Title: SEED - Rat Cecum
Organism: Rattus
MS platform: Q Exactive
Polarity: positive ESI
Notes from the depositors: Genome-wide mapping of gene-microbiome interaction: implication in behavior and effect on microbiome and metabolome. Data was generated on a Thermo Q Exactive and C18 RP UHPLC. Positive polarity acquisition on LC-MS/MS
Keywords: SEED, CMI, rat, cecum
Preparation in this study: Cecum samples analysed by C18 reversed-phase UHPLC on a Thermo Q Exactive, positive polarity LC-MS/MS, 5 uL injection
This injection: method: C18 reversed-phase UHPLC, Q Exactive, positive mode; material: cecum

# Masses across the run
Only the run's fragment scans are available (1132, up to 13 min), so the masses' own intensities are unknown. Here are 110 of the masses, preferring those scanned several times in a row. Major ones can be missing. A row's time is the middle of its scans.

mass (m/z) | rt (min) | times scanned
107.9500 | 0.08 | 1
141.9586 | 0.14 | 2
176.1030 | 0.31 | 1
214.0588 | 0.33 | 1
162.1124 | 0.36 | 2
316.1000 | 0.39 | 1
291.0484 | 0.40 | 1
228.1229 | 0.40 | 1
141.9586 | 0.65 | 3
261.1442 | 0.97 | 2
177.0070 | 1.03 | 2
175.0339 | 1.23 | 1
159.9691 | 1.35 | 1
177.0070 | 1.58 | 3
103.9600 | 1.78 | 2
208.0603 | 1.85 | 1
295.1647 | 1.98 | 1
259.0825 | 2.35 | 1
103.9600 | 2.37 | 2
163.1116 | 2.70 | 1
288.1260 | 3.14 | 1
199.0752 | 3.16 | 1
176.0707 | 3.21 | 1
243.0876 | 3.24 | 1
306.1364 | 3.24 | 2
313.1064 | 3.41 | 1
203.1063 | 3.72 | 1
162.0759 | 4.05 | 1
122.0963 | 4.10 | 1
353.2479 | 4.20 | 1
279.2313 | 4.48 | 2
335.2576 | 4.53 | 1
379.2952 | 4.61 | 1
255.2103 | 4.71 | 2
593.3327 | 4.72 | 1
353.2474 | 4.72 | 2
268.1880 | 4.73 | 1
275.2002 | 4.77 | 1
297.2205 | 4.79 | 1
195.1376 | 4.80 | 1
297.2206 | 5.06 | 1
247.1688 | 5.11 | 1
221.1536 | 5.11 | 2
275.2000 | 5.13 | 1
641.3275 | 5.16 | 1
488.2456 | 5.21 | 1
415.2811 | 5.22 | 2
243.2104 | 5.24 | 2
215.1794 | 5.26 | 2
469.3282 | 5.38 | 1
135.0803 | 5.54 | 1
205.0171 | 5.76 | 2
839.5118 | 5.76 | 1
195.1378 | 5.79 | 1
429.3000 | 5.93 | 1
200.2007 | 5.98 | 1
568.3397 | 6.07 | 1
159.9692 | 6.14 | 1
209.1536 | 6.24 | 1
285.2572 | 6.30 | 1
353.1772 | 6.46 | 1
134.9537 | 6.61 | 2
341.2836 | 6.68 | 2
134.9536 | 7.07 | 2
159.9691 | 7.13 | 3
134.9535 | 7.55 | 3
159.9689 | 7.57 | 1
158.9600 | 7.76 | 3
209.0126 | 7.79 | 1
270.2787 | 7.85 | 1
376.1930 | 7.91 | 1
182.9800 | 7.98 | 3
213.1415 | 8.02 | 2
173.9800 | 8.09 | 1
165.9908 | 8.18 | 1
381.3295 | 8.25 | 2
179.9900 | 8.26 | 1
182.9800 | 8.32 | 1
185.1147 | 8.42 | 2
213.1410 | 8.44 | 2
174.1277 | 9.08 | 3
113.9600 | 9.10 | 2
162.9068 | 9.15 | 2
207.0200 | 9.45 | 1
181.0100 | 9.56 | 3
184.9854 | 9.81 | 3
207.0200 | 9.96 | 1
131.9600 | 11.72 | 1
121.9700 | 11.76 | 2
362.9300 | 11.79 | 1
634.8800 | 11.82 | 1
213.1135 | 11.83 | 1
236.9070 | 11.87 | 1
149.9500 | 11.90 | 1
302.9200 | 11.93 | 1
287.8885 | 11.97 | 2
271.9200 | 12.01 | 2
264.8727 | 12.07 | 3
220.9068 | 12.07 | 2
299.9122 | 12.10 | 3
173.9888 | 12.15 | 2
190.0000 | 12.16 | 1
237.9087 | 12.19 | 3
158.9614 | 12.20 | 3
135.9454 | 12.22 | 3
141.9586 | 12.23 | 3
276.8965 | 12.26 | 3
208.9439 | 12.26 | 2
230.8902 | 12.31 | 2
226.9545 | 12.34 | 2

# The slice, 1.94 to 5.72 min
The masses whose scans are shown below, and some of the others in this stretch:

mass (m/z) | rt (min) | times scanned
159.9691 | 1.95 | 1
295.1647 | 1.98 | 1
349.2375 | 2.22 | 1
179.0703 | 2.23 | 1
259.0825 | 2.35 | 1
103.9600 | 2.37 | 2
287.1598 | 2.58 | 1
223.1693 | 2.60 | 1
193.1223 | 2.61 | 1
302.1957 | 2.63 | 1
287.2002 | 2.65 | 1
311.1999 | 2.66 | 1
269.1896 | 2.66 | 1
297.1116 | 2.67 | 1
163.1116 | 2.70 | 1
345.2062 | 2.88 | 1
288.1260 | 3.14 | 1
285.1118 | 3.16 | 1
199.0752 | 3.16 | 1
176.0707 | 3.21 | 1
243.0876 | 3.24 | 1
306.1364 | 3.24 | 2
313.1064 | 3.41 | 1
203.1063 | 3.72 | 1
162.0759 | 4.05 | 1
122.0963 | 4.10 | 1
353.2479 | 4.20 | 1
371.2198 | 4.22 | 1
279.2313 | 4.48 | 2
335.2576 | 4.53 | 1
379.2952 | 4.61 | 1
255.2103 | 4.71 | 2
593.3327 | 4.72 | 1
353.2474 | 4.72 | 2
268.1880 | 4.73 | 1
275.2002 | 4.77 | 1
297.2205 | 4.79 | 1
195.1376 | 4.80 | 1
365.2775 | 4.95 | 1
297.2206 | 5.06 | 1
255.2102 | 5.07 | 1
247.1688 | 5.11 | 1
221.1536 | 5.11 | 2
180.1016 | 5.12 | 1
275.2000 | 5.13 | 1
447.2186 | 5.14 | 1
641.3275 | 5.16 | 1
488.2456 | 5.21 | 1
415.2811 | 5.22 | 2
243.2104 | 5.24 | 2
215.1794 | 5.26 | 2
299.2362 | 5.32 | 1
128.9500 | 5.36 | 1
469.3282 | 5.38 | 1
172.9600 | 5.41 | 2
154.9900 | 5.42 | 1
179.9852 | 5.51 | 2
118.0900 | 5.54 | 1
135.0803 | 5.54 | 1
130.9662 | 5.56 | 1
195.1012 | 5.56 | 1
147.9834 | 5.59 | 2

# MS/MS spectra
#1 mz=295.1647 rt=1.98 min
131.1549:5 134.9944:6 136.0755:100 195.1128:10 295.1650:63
C15H23N2O4+; most likely C15H22N2O4 as [M+H]+. No structure assigned. (p = 0.91). Likely class: Carboxylic acids and derivatives.
Chance of each structure for C15H22N2O4 [M+H]+: H-Tyr-Ile-OH, CCC(C)C(NC(=O)C(N)Cc1ccc(O)cc1)C(=O)O, p=0.11 | none of these, p=0.89
Assigned peaks: 131.1549 C7H19N2+ loss of C8H4O4 | 136.0755 C8H10NO+ loss of C7H13NO3 | 195.1128 C10H15N2O2+ loss of C5H8O2 | 295.1650 precursor

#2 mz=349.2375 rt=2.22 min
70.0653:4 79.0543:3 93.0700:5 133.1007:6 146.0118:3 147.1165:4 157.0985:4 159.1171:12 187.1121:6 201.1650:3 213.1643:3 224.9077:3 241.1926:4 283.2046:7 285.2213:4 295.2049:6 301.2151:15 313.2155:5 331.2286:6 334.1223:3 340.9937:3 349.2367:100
Formula C21H32O4 ([M+H]+), rings plus double bonds: 6. No structure assigned.
Assigned peaks: 79.0543 C6H7+ | 93.0700 C7H9+ | 133.1007 C10H13+ | 147.1165 C11H15+ | 159.1171 C12H15+ loss of C9H18O4 | 187.1121 C13H15O+ loss of C8H18O3 | 213.1643 C16H21+ loss of C5H12O4 | 283.2046 C20H27O+ | 285.2213 C20H29O+ loss of CH2O2 + H2O | 295.2049 C21H27O+ loss of 3 H2O | 301.2151 C20H29O2+ loss of CH4O2 | 313.2155 C21H29O2+ loss of 2 H2O | 349.2367 precursor

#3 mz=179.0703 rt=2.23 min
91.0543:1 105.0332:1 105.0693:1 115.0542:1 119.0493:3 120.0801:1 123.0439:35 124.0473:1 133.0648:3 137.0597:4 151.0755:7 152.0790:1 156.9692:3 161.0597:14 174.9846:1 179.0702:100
C10H11O3+; most likely C10H10O3 as [M+H]+. No structure assigned. (p = 0.93).
Chance of each structure for C10H10O3 [M+H]+: 5,6-dihydroxy-2-methyl-2,3-dihydroinden-1-one, CC1Cc2cc(O)c(O)cc2C1=O, p=0.18 | 3-(3,4-dihydroxyphenyl)-2-methylprop-2-enal, CC(C=O)=Cc1ccc(O)c(O)c1, p=0.04 | 6,7-dihydroxy-3,4-dihydro-2H-naphthalen-1-one, O=C1CCCc2cc(O)c(O)cc21, p=0.03 | none of these, p=0.75
Assigned peaks: 119.0493 C8H7O+ loss of C2H4O2 | 123.0439 C7H7O2+ loss of C3H4O | 133.0648 C9H9O+ loss of CH2O2 | 137.0597 C8H9O2+ loss of C2H2O | 151.0755 C9H11O2+ loss of CO | 161.0597 C10H9O2+ loss of H2O | 179.0702 precursor

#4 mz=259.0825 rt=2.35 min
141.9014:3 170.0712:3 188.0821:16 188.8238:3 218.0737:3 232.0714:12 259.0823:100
C12H11N4O3+; most likely C12H10N4O3 as [M+H]+. No structure assigned. (p = 0.94). Likely class: Pteridines and derivatives.
Chance of each structure for C12H10N4O3 [M+H]+: 8-methoxy-7-methyl-1H-benzo[g]pteridine-2,4-dione, COc1cc2nc3[nH]c(=O)[nH]c(=O)c3nc2cc1C, p=0.09 | 11-hydroxylumichrome, Cc1cc2nc3[nH]c(=O)[nH]c(=O)c3nc2cc1CO, p=0.07 | none of these, p=0.84
Assigned peaks: 170.0712 C10H8N3+ loss of C2H3NO3 | 188.0821 C10H10N3O+ loss of C2HNO2 | 232.0714 C11H10N3O3+ loss of HCN | 259.0823 precursor

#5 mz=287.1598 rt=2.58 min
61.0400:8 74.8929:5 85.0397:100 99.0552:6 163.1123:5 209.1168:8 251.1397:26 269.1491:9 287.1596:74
C13H23N2O5+; most likely C13H22N2O5 as [M+H]+. No structure assigned. (p = 0.84).
Chance of each structure for C13H22N2O5 [M+H]+: O=C(O)CCCCCCCC(C(=O)O)C1CNC(=O)N1 (in silico), p=0.13 | none of these, p=0.87
Assigned peaks: 85.0397 C3H5N2O+ | 99.0552 C4H7N2O+ loss of C9H16O4 | 163.1123 C11H15O+ loss of C2H8N2O4 | 209.1168 C12H17O3+ loss of CH6N2O2 | 251.1397 C13H19N2O3+ loss of 2 H2O | 269.1491 C13H21N2O4+ loss of H2O | 287.1596 precursor

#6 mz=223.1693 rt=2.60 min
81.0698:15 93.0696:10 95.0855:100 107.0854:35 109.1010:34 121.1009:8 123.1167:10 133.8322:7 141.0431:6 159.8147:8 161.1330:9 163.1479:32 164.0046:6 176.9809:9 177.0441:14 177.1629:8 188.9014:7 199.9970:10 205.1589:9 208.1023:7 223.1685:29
Ion formula C14H23O2+; adduct and structure open. (p = 0.99).
Assigned peaks: 81.0698 C6H9+ loss of C8H14O2 | 93.0696 C7H9+ loss of C7H14O2 | 95.0855 C7H11+ loss of C7H12O2 | 107.0854 C8H11+ loss of C6H12O2 | 109.1010 C8H13+ loss of C6H10O2 | 121.1009 C9H13+ loss of C5H10O2 | 123.1167 C9H15+ loss of C5H8O2 | 161.1330 C12H17+ loss of C2H6O2 | 163.1479 C12H19+ loss of C2H4O2 | 177.1629 C13H21+ loss of CH2O2 | 205.1589 C14H21O+ loss of H2O | 223.1685 precursor

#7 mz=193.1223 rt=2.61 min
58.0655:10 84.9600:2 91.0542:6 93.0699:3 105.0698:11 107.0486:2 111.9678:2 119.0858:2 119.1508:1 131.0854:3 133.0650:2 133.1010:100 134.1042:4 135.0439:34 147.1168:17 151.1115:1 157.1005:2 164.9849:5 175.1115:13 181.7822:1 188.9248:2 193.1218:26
Ion formula C12H17O2+; adduct and structure open. (p = 1.00).
Assigned peaks: 91.0542 C7H7+ loss of C5H10O2 | 105.0698 C8H9+ loss of C4H8O2 | 133.1010 C10H13+ loss of C2H4O2 | 135.0439 C8H7O2+ loss of C4H10 | 147.1168 C11H15+ loss of CH2O2 | 175.1115 C12H15O+ loss of H2O | 193.1218 precursor

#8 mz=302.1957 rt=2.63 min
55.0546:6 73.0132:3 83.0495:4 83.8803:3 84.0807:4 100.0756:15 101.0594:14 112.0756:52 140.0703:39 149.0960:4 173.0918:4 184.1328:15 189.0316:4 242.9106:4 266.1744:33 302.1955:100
C15H28NO5+; most likely C15H27NO5 as [M+H]+. No structure assigned. (p = 0.92).
Assigned peaks: 55.0546 C4H7+ | 83.0495 C5H7O+ | 84.0807 C5H10N+ | 100.0756 C5H10NO+ | 101.0594 C5H9O2+ | 112.0756 C6H10NO+ loss of C9H18O4 | 140.0703 C7H10NO2+ loss of C8H18O3 | 149.0960 C10H13O+ | 184.1328 C10H18NO2+ loss of C5H10O3 | 266.1744 C15H24NO3+ loss of 2 H2O | 302.1955 precursor

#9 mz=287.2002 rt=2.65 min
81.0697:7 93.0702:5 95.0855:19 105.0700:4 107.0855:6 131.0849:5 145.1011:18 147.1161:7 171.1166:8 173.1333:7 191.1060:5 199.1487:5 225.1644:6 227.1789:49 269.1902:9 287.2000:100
Ion formula C19H27O2+; adduct and structure open. (p = 0.99).
Assigned peaks: 81.0697 C6H9+ | 93.0702 C7H9+ loss of C12H18O2 | 95.0855 C7H11+ loss of C12H16O2 | 105.0700 C8H9+ loss of C11H18O2 | 107.0855 C8H11+ loss of C11H16O2 | 131.0849 C10H11+ loss of C9H16O2 | 145.1011 C11H13+ loss of C8H14O2 | 147.1161 C11H15+ loss of C8H12O2 | 171.1166 C13H15+ loss of C6H12O2 | 173.1333 C13H17+ loss of C6H10O2 | 191.1060 C12H15O2+ loss of C7H12 | 199.1487 C15H19+ loss of C4H8O2 | 225.1644 C17H21+ loss of C2H6O2 | 227.1789 C17H23+ loss of C2H4O2 | 269.1902 C19H25O+ loss of H2O | 287.2000 precursor

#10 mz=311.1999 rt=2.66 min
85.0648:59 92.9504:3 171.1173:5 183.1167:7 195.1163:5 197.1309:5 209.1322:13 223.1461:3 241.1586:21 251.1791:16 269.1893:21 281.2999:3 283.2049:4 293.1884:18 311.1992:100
Ion formula C21H27O2+; adduct and structure open. (p = 0.99).
Chance of each structure: CC(=O)C1CC=C2C3=C(CCC21C)C1(C)CCC(=O)C=C1CC3 as [M+H]+, p=0.26 | CC(=O)C1CCC2C3C=CC4=CC(=O)CCC4(C)C3C(O)CC12C as [M+H-H2O]+, p=0.09 | 12ss-Hydroxy-pregna-4,6-dien-3,20-dion, CC(=O)C1CCC2C3C=CC4=CC(=O)CCC4(C)C3CC(O)C12C as [M+H-H2O]+, p=0.08 | none of these, p=0.57
Assigned peaks: 85.0648 C5H9O+ | 171.1173 C13H15+ loss of C8H12O2 | 183.1167 C14H15+ loss of C7H12O2 | 195.1163 C15H15+ loss of C6H12O2 | 209.1322 C16H17+ loss of C5H10O2 | 241.1586 C17H21O+ loss of C4H6O | 251.1791 C19H23+ loss of C2H4O2 | 269.1893 C19H25O+ loss of C2H2O | 283.2049 C20H27O+ loss of CO | 311.1992 precursor

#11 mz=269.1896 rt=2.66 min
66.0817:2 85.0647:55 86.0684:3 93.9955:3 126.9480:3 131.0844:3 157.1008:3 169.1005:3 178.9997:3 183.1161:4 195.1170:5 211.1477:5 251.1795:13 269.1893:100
Ion formula C19H25O+; adduct and structure open. (p = 1.00).
Assigned peaks: 85.0647 C5H9O+ loss of C14H16 | 157.1008 C12H13+ loss of C7H12O | 169.1005 C13H13+ loss of C6H12O | 183.1161 C14H15+ loss of C5H10O | 195.1170 C15H15+ loss of C4H10O | 211.1477 C16H19+ loss of C3H6O | 251.1795 C19H23+ loss of H2O | 269.1893 precursor

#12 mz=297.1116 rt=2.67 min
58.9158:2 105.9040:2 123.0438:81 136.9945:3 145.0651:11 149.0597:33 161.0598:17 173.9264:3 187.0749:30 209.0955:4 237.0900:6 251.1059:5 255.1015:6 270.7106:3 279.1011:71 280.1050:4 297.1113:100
Ion formula C18H17O4+; adduct and structure open. (p = 1.00).
Assigned peaks: 123.0438 C7H7O2+ loss of C11H10O2 | 145.0651 C10H9O+ loss of C8H8O3 | 149.0597 C9H9O2+ loss of C9H8O2 | 161.0598 C10H9O2+ loss of C8H8O2 | 187.0749 C12H11O2+ loss of C6H6O2 | 209.0955 C15H13O+ loss of C3H4O3 | 237.0900 C16H13O2+ loss of C2H4O2 | 251.1059 C17H15O2+ loss of CH2O2 | 255.1015 C16H15O3+ loss of C2H2O | 279.1011 C18H15O3+ loss of H2O | 297.1113 precursor

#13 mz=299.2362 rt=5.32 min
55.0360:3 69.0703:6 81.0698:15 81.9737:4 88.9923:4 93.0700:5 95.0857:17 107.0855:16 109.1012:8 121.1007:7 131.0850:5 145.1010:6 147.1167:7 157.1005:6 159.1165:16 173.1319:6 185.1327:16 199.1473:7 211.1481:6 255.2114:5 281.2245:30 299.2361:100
Ion formula C21H31O+; adduct and structure open. (p = 1.00). Likely class: Steroids and steroid derivatives.
Chance of each structure: pregnenolone, CC(=O)C1CCC2C3CC=C4CC(O)CCC4(C)C3CCC12C as [M+H-H2O]+, p=0.19 | CC(=O)C1(O)CCC2C3CCC4CCC=CC4(C)C3CCC21C as [M+H-H2O]+, p=0.06 | CC(=O)C1(O)CCC2C3CCC4CC(O)CCC4(C)C3CCC21C as [M+H-2H2O]+, p=0.04 | none of these, p=0.71
Assigned peaks: 69.0703 C5H9+ | 81.0698 C6H9+ | 93.0700 C7H9+ | 95.0857 C7H11+ | 107.0855 C8H11+ loss of C13H20O | 109.1012 C8H13+ loss of C13H18O | 121.1007 C9H13+ loss of C12H18O | 131.0850 C10H11+ loss of C11H20O | 145.1010 C11H13+ loss of C10H18O | 147.1167 C11H15+ loss of C10H16O | 157.1005 C12H13+ loss of C9H18O | 159.1165 C12H15+ loss of C9H16O | 173.1319 C13H17+ loss of C8H14O | 185.1327 C14H17+ loss of C7H14O | 199.1473 C15H19+ loss of C6H12O | 211.1481 C16H19+ loss of C5H12O | 255.2114 C19H27+ loss of C2H4O | 299.2361 precursor

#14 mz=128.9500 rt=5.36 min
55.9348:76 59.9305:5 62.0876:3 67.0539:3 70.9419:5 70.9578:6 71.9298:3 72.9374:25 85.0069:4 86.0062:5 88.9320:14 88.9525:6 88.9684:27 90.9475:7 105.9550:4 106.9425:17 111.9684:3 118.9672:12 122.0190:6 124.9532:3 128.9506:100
Likely inorganic or metal-containing ion. (p = 0.80)

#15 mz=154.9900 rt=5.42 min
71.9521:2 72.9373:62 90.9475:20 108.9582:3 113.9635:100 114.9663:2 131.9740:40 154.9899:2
Likely inorganic or metal-containing ion. (p = 0.80)

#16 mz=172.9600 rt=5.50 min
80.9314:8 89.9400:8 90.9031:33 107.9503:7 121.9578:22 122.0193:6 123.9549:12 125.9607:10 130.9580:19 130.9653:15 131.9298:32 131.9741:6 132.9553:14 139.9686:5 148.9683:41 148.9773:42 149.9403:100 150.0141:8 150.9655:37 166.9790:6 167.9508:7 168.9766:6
Likely inorganic or metal-containing ion. (p = 0.80)

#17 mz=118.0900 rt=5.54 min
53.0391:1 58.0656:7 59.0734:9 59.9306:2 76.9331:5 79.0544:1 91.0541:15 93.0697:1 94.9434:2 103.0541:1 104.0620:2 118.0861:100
Unknown.

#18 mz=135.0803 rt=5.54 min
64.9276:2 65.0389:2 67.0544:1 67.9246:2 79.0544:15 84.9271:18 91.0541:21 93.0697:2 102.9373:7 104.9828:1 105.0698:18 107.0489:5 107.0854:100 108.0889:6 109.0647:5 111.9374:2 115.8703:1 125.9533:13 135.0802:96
C9H11O+; most likely C9H10O as [M+H]+. No structure assigned. (p = 0.86). Likely class: Benzene and substituted derivatives.
Chance of each structure for C9H10O [M+H]+: 3,4-Dimethylbenzaldehyde, Cc1ccc(C=O)cc1C, p=0.15 | 2,4-Dimethylbenzaldehyde, Cc1ccc(C=O)c(C)c1, p=0.07 | 3,5-Dimethylbenzaldehyde, Cc1cc(C)cc(C=O)c1, p=0.04 | none of these, p=0.74
Assigned peaks: 79.0544 C6H7+ loss of C3H4O | 91.0541 C7H7+ loss of C2H4O | 105.0698 C8H9+ loss of CH2O | 107.0489 C7H7O+ loss of C2H4 | 107.0854 C8H11+ loss of CO | 109.0647 C7H9O+ loss of C2H2 | 135.0802 precursor

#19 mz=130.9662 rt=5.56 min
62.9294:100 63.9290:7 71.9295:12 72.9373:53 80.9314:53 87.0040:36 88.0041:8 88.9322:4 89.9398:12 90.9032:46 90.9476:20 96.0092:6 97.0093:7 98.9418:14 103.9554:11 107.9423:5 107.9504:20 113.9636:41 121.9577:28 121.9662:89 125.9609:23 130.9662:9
Likely inorganic or metal-containing ion. (p = 0.80)

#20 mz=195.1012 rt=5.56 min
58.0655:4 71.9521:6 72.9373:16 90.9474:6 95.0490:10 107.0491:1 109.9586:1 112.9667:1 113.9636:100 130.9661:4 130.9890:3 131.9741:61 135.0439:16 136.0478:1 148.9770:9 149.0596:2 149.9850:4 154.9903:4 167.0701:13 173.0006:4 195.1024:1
C11H15O3+; most likely C11H14O3 as [M+H]+. No structure assigned. Some main peaks are unassigned, so the spectrum may be mixed.

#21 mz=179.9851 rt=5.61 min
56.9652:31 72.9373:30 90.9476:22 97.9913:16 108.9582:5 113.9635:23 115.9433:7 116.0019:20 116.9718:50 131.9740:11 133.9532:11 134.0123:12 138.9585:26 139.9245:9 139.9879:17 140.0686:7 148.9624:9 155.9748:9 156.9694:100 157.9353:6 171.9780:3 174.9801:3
Reads as iron adduct ion (FeC5H6N3O+). (p = 0.94)

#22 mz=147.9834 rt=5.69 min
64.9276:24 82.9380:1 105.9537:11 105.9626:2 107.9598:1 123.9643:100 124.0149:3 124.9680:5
Likely inorganic or metal-containing ion. (p = 0.80)

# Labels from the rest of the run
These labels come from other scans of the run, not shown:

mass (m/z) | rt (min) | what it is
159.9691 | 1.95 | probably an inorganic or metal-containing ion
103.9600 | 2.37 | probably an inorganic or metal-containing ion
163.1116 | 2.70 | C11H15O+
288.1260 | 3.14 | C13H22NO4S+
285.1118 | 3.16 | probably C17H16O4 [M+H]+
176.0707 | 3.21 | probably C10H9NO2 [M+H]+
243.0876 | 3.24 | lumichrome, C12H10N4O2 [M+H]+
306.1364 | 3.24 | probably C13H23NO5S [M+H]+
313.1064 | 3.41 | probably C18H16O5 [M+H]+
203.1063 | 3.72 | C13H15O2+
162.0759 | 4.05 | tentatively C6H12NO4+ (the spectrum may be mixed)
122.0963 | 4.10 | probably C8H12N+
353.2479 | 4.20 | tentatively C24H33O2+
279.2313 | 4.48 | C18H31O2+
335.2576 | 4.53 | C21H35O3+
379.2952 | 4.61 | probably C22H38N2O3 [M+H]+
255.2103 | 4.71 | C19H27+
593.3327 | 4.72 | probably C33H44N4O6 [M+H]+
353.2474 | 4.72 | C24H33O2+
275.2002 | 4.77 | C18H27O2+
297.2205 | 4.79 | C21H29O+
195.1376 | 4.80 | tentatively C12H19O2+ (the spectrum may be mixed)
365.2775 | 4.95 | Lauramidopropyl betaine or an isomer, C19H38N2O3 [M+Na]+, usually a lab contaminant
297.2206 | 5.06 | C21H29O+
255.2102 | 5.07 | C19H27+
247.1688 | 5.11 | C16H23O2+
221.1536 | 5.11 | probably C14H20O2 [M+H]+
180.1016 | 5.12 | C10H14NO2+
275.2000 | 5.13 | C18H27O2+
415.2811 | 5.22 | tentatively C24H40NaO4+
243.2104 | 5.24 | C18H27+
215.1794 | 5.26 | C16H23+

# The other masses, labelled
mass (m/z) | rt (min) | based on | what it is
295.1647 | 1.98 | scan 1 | probably C15H22N2O4 [M+H]+
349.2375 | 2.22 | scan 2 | probably C21H32O4 [M+H]+
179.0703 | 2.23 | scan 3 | probably C10H10O3 [M+H]+
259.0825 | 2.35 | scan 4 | probably C12H10N4O3 [M+H]+
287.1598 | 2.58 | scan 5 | probably C13H22N2O5 [M+H]+
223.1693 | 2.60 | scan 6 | C14H23O2+
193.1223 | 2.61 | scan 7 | C12H17O2+
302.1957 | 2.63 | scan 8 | probably C15H27NO5 [M+H]+
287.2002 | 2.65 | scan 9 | C19H27O2+
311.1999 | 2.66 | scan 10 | C21H27O2+
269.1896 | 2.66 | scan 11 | C19H25O+
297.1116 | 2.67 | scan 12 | C18H17O4+
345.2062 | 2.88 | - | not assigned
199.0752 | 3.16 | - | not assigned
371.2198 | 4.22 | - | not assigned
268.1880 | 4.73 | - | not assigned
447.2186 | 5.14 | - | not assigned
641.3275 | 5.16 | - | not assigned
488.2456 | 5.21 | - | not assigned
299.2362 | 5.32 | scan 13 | C21H31O+
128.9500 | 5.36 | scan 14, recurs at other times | probably an inorganic or metal-containing ion (perhaps background, or a peak's tail)
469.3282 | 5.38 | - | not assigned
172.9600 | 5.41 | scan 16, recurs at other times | probably an inorganic or metal-containing ion (perhaps background, or a peak's tail)
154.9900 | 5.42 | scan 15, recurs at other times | probably an inorganic or metal-containing ion (perhaps background, or a peak's tail)
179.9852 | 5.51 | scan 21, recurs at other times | probably an iron adduct ion (perhaps background, or a peak's tail)
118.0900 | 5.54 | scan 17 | not assigned
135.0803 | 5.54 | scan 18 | probably C9H10O [M+H]+
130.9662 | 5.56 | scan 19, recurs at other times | probably an inorganic or metal-containing ion (perhaps background, or a peak's tail)
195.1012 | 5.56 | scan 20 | probably C11H14O3 [M+H]+ (the spectrum may be mixed)
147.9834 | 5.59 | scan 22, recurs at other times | probably an inorganic or metal-containing ion (perhaps background, or a peak's tail)